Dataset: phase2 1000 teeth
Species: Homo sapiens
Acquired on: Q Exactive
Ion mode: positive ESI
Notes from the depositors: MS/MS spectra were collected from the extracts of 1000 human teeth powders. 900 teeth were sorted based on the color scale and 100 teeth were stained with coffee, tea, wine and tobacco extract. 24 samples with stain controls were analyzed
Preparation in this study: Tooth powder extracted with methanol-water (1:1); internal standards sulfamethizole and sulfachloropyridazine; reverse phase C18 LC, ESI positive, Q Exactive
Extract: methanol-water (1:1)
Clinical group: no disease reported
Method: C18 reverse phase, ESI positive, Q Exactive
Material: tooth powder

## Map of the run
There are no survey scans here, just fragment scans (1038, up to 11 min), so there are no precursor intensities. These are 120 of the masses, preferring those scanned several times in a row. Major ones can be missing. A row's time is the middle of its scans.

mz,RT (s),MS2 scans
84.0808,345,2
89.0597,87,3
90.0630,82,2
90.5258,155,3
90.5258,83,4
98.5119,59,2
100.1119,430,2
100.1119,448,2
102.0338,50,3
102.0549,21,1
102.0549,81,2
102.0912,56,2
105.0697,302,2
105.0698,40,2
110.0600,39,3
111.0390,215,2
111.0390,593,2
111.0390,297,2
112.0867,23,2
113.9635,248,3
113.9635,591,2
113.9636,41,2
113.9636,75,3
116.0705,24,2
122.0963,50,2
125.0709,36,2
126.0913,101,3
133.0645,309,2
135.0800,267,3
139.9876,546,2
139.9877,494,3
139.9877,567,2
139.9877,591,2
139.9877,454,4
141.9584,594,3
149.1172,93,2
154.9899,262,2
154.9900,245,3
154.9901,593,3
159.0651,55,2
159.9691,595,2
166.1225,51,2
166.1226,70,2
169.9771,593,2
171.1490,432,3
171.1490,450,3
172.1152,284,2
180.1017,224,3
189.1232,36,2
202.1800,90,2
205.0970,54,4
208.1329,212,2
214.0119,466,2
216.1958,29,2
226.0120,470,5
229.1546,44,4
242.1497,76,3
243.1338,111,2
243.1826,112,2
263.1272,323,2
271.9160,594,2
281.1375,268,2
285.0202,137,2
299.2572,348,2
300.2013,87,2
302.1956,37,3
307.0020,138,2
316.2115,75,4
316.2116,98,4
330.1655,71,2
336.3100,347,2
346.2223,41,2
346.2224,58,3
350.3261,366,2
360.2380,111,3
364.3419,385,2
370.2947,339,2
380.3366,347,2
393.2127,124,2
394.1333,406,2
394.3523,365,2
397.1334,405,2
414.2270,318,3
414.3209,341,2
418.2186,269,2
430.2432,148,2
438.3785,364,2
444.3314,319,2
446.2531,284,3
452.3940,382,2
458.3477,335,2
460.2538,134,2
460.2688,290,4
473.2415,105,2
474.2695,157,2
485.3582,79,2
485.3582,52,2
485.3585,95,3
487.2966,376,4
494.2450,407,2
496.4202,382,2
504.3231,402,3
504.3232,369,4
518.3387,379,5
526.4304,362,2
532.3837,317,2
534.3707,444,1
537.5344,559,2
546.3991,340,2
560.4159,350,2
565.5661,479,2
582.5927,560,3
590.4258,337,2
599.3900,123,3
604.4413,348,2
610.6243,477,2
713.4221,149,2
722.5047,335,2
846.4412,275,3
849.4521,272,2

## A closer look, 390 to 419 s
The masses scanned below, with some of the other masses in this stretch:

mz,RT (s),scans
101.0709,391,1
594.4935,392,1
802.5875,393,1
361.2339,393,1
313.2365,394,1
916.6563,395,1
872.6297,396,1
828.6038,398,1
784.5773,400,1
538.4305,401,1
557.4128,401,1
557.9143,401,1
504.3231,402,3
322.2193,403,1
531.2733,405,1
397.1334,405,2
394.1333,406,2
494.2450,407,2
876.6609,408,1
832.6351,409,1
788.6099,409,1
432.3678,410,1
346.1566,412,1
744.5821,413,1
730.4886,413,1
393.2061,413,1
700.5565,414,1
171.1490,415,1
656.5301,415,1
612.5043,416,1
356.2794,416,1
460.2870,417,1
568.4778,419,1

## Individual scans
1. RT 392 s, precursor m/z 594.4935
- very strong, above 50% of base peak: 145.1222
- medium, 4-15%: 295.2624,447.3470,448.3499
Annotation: Tentative formulas, best first: C32H68NO8+, score 0.54. The first would be C32H64O8 as [M+NH4]+. Under C32H68NO8+: assigned ions: 295.2624 C19H35O2+, 145.1222 C8H17O2+.

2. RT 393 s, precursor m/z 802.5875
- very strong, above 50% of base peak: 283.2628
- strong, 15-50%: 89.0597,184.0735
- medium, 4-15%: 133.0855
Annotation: [M+NH4]+ of C40H80O14; a weak lead is CCCCCCCCCCCCCCCC(=O)OCCOCCOCCOCCOCCOCCOCCOCCOCCOCCOCCOCCO or something close to it.
Fragment ions: 89.0597 C4H9O2+; 133.0855 C6H13O3+; 283.2628 C18H35O2+

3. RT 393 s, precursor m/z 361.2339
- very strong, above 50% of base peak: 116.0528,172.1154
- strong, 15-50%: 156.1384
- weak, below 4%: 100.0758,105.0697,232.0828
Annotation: Best ion formula, uncertain: C18H37N2OS2+.
Possible structures for C18H36N2OS2 [M+H]+ (probability): CCCCN(CCCC)C(=S)OC(=S)N(CCCC)CCCC (in silico) 0.14; other 0.86
Fragment ions: 116.0528 C5H10NS+; 156.1384 C9H18NO+; 172.1154 C9H18NS+

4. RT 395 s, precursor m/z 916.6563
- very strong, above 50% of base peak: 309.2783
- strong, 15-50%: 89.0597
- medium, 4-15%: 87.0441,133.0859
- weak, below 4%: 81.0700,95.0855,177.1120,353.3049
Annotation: [M+NH4]+ of C46H90O16; probably CCCCCCCCC=CCCCCCCCC(=O)OCCOCCOCCOCCOCCOCCOCCOCCOCCOCCOCCOCCOCCOCCO or a near isomer.
Fragment ions: 87.0441 C4H7O2+; 89.0597 C4H9O2+; 133.0859 C6H13O3+; 309.2783 C20H37O2+

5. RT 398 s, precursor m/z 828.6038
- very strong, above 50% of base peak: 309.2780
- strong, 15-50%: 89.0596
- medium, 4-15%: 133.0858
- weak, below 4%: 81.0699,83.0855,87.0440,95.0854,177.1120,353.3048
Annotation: [M+NH4]+ of C42H82O14; a weak lead is CCCCCCCCC=CCCCCCCCC(=O)OCCOCCOCCOCCOCCOCCOCCOCCOCCOCCOCCOCCO or something close to it.
Fragment ions: 89.0596 C4H9O2+; 133.0858 C6H13O3+; 309.2780 C20H37O2+

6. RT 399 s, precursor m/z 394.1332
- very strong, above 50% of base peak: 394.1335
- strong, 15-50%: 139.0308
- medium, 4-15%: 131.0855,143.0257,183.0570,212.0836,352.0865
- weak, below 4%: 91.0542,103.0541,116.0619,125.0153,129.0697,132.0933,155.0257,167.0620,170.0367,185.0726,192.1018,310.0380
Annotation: Tentative formulas, best first: C21H26Cl2NO2+, score 0.29. Neutral losses: C3H6 to 352.0865. Small ions: 131.0855 C10H11+, 91.0542 C7H7+.

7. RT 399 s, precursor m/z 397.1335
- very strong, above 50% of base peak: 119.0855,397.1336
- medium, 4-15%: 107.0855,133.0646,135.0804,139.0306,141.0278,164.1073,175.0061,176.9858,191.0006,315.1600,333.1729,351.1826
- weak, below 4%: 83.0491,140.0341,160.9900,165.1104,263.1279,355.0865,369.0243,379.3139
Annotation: Small ions: 164.1073 C10H14NO+, 135.0804 C9H11O+, 119.0855 C9H11+, 107.0855 C8H11+.

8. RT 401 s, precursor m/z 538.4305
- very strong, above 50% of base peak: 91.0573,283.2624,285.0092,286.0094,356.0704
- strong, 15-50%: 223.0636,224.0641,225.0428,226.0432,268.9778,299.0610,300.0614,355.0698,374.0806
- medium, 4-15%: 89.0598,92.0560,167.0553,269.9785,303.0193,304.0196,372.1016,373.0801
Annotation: Best ion formula, uncertain: C28H60NO8+. The call may need more than this one scan. Much of the strong signal is not assigned to this ion.

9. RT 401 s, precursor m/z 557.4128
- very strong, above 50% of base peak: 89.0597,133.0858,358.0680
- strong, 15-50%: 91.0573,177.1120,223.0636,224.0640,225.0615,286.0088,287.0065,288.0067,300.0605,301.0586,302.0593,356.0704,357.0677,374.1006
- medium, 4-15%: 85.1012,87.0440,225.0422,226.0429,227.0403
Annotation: Small ions: 133.0858 C6H13O3+, 89.0597 C4H9O2+, 87.0440 C4H7O2+, 85.1012 C6H13+.

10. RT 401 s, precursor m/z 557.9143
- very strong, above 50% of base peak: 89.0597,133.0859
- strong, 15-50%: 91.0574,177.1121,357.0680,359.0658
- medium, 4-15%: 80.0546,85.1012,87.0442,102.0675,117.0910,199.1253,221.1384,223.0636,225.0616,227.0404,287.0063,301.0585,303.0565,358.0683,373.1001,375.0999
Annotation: Small ions: 133.0859 C6H13O3+, 117.0910 C6H13O2+, 89.0597 C4H9O2+, 87.0442 C4H7O2+, 85.1012 C6H13+.

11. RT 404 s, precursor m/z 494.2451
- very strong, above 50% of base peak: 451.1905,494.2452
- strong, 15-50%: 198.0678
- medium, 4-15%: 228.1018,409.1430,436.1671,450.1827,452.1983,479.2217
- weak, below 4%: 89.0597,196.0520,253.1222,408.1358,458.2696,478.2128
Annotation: Tentative formulas, best first: C30H37ClNO3+, score 0.09. Neutral losses: C3H6 to 452.1983.

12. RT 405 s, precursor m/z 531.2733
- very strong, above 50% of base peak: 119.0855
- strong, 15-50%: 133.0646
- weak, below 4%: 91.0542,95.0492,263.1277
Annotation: Best ion formula, uncertain: C31H40NaO6+. This ion alone may not settle the call.
Fragment ions: 119.0855 C9H11+; 133.0646 C9H9O+

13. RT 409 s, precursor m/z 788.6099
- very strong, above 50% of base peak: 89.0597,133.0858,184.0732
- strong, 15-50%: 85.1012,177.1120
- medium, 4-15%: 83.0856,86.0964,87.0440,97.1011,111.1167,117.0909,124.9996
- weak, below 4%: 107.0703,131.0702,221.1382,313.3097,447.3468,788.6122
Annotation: Small ions: 133.0858 C6H13O3+, 117.0909 C6H13O2+, 97.1011 C7H13+, 89.0597 C4H9O2+, 87.0440 C4H7O2+, 86.0964 C5H12N+, 85.1012 C6H13+.

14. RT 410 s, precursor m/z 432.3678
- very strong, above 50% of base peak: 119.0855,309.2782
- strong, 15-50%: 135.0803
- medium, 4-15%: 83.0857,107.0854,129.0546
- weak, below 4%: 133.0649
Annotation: C24H50NO5+; most likely C24H46O5 as [M+NH4]+. No structure assigned. Likely class: Fatty Acyls.
Possible structures for C24H46O5 [M+NH4]+ (probability): 2-[2-(2-hydroxyethoxy)ethoxy]ethyl (Z)-octadec-9-enoate, CCCCCCCCC=CCCCCCCCC(=O)OCCOCCOCCO 0.50; other 0.50
Fragment ions: 83.0857 C6H11+; 107.0854 C8H11+; 119.0855 C9H11+; 129.0546 C6H9O3+; 135.0803 C9H11O+

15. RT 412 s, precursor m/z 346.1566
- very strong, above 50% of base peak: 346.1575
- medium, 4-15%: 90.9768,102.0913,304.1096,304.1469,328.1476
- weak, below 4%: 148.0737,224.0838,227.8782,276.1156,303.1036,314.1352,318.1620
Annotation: Neutral losses: CO to 318.1620, C2H2O to 304.1469, C3H6 to 304.1096. Small ions: 102.0913 C5H12NO+.

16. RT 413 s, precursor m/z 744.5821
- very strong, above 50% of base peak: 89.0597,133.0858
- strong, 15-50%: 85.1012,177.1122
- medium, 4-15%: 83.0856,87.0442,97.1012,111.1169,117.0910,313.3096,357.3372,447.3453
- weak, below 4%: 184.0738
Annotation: [M+NH4]+ of C38H78O12; a weak lead is CCCCCCCCCCCCCCCCOCCOCCOCCOCCOCCOCCOCCOCCOCCOCCOCCO or something close to it. Likely class: Organooxygen compounds.
Fragment ions: 83.0856 C6H11+; 85.1012 C6H13+; 87.0442 C4H7O2+; 89.0597 C4H9O2+; 97.1012 C7H13+; 111.1169 C8H15+; 117.0910 C6H13O2+; 133.0858 C6H13O3+; 177.1122 C8H17O4+; 313.3096 C20H41O2+; 357.3372 C22H45O3+

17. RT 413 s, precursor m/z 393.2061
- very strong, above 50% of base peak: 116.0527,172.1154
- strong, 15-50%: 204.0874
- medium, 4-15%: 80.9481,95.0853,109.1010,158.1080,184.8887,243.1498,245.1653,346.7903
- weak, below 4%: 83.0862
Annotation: C18H37N2OS3+; most likely C18H36N2OS3 as [M+H]+. No structure assigned.
Possible structures for C18H36N2OS3 [M+H]+ (probability): CCCCN(CCCC)C(=O)SSC(=S)N(CCCC)CCCC (in silico) 0.10; CCCCN(CCCC)C(=S)S(=O)C(=S)N(CCCC)CCCC (in silico) 0.05; other 0.85
Fragment ions: 95.0853 C7H11+; 109.1010 C8H13+; 116.0527 C5H10NS+; 172.1154 C9H18NS+; 204.0874 C9H18NS2+

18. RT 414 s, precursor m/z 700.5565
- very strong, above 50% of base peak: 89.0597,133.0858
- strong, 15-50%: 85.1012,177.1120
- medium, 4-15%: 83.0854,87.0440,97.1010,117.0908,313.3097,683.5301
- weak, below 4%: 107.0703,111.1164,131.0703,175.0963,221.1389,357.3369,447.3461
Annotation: [M+NH4]+ of C36H74O11; a weak lead is CCCCCCCCCCCCCCCCOCCOCCOCCOCCOCCOCCOCCOCCOCCOCCO or something close to it. Likely class: Organooxygen compounds.
Fragment ions: 83.0854 C6H11+; 85.1012 C6H13+; 87.0440 C4H7O2+; 89.0597 C4H9O2+; 97.1010 C7H13+; 117.0908 C6H13O2+; 133.0858 C6H13O3+; 177.1120 C8H17O4+; 313.3097 C20H41O2+; 683.5301 C36H75O11+ loss of NH3

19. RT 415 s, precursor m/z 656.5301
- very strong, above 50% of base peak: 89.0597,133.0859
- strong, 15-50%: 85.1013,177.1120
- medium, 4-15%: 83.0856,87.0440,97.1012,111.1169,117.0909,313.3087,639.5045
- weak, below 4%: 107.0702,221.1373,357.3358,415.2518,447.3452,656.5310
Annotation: [M+NH4]+ of C34H70O10; a weak lead is CCCCCCCCCCCCCCCCOCCOCCOCCOCCOCCOCCOCCOCCOCCO or something close to it. Likely class: Organooxygen compounds.
Fragment ions: 83.0856 C6H11+; 85.1013 C6H13+; 87.0440 C4H7O2+; 97.1012 C7H13+; 111.1169 C8H15+; 117.0909 C6H13O2+; 313.3087 C20H41O2+; 639.5045 C34H71O10+ loss of NH3; 656.5310 C34H74NO10+ (precursor)

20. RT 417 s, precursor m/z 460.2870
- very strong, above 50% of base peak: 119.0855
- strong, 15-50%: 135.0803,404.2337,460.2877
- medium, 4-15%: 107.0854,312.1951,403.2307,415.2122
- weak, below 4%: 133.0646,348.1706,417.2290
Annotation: Tentative formulas, best first: C27H42NO3S+, score 0.59. The first would be C27H41NO3S as [M+H]+. Under C27H42NO3S+: fragments: 403.2307 C24H35O3S+, 312.1951 C20H26NO2+, 135.0803 C9H11O+, 119.0855 C9H11+, 107.0854 C8H11+.

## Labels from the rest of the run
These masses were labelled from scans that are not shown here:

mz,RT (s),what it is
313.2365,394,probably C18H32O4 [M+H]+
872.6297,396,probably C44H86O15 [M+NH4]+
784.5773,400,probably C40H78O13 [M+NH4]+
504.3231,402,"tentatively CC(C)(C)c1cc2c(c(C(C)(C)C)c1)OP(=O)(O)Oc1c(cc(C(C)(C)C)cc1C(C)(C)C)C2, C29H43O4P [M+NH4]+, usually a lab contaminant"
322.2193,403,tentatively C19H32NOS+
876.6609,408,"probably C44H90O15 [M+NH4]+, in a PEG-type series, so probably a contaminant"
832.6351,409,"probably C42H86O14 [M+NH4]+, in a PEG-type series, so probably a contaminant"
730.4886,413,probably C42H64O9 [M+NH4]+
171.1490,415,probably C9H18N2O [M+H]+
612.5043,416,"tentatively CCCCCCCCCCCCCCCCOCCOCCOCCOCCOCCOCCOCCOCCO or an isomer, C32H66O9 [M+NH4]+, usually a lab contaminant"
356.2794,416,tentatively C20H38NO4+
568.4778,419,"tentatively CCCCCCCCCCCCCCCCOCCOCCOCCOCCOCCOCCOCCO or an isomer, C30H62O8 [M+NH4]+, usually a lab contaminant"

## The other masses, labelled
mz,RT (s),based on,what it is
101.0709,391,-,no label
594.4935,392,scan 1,no label
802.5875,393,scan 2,"tentatively CCCCCCCCCCCCCCCC(=O)OCCOCCOCCOCCOCCOCCOCCOCCOCCOCCOCCOCCO or an isomer, C40H80O14 [M+NH4]+, usually a lab contaminant"
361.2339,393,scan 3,tentatively C18H37N2OS2+
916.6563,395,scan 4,"likely CCCCCCCCC=CCCCCCCCC(=O)OCCOCCOCCOCCOCCOCCOCCOCCOCCOCCOCCOCCOCCOCCO or an isomer, C46H90O16 [M+NH4]+, usually a lab contaminant"
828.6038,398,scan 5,"tentatively CCCCCCCCC=CCCCCCCCC(=O)OCCOCCOCCOCCOCCOCCOCCOCCOCCOCCOCCOCCO or an isomer, C42H82O14 [M+NH4]+, usually a lab contaminant"
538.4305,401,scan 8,tentatively C28H60NO8+ (the spectrum may be mixed)
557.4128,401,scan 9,no label
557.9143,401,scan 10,no label
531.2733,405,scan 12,tentatively C31H40NaO6+
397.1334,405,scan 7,no label
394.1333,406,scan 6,no label
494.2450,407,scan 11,no label
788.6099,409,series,"probably a PEG-type polymer or detergent, in a series with steps of C2H4O"
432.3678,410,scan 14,probably C24H46O5 [M+NH4]+
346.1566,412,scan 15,no label
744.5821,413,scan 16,"tentatively CCCCCCCCCCCCCCCCOCCOCCOCCOCCOCCOCCOCCOCCOCCOCCOCCO or an isomer, C38H78O12 [M+NH4]+, usually a lab contaminant"
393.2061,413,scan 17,probably C18H36N2OS3 [M+H]+
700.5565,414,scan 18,"tentatively CCCCCCCCCCCCCCCCOCCOCCOCCOCCOCCOCCOCCOCCOCCOCCO or an isomer, C36H74O11 [M+NH4]+, usually a lab contaminant"
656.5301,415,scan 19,"tentatively CCCCCCCCCCCCCCCCOCCOCCOCCOCCOCCOCCOCCOCCOCCO or an isomer, C34H70O10 [M+NH4]+, usually a lab contaminant"
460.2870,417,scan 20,no label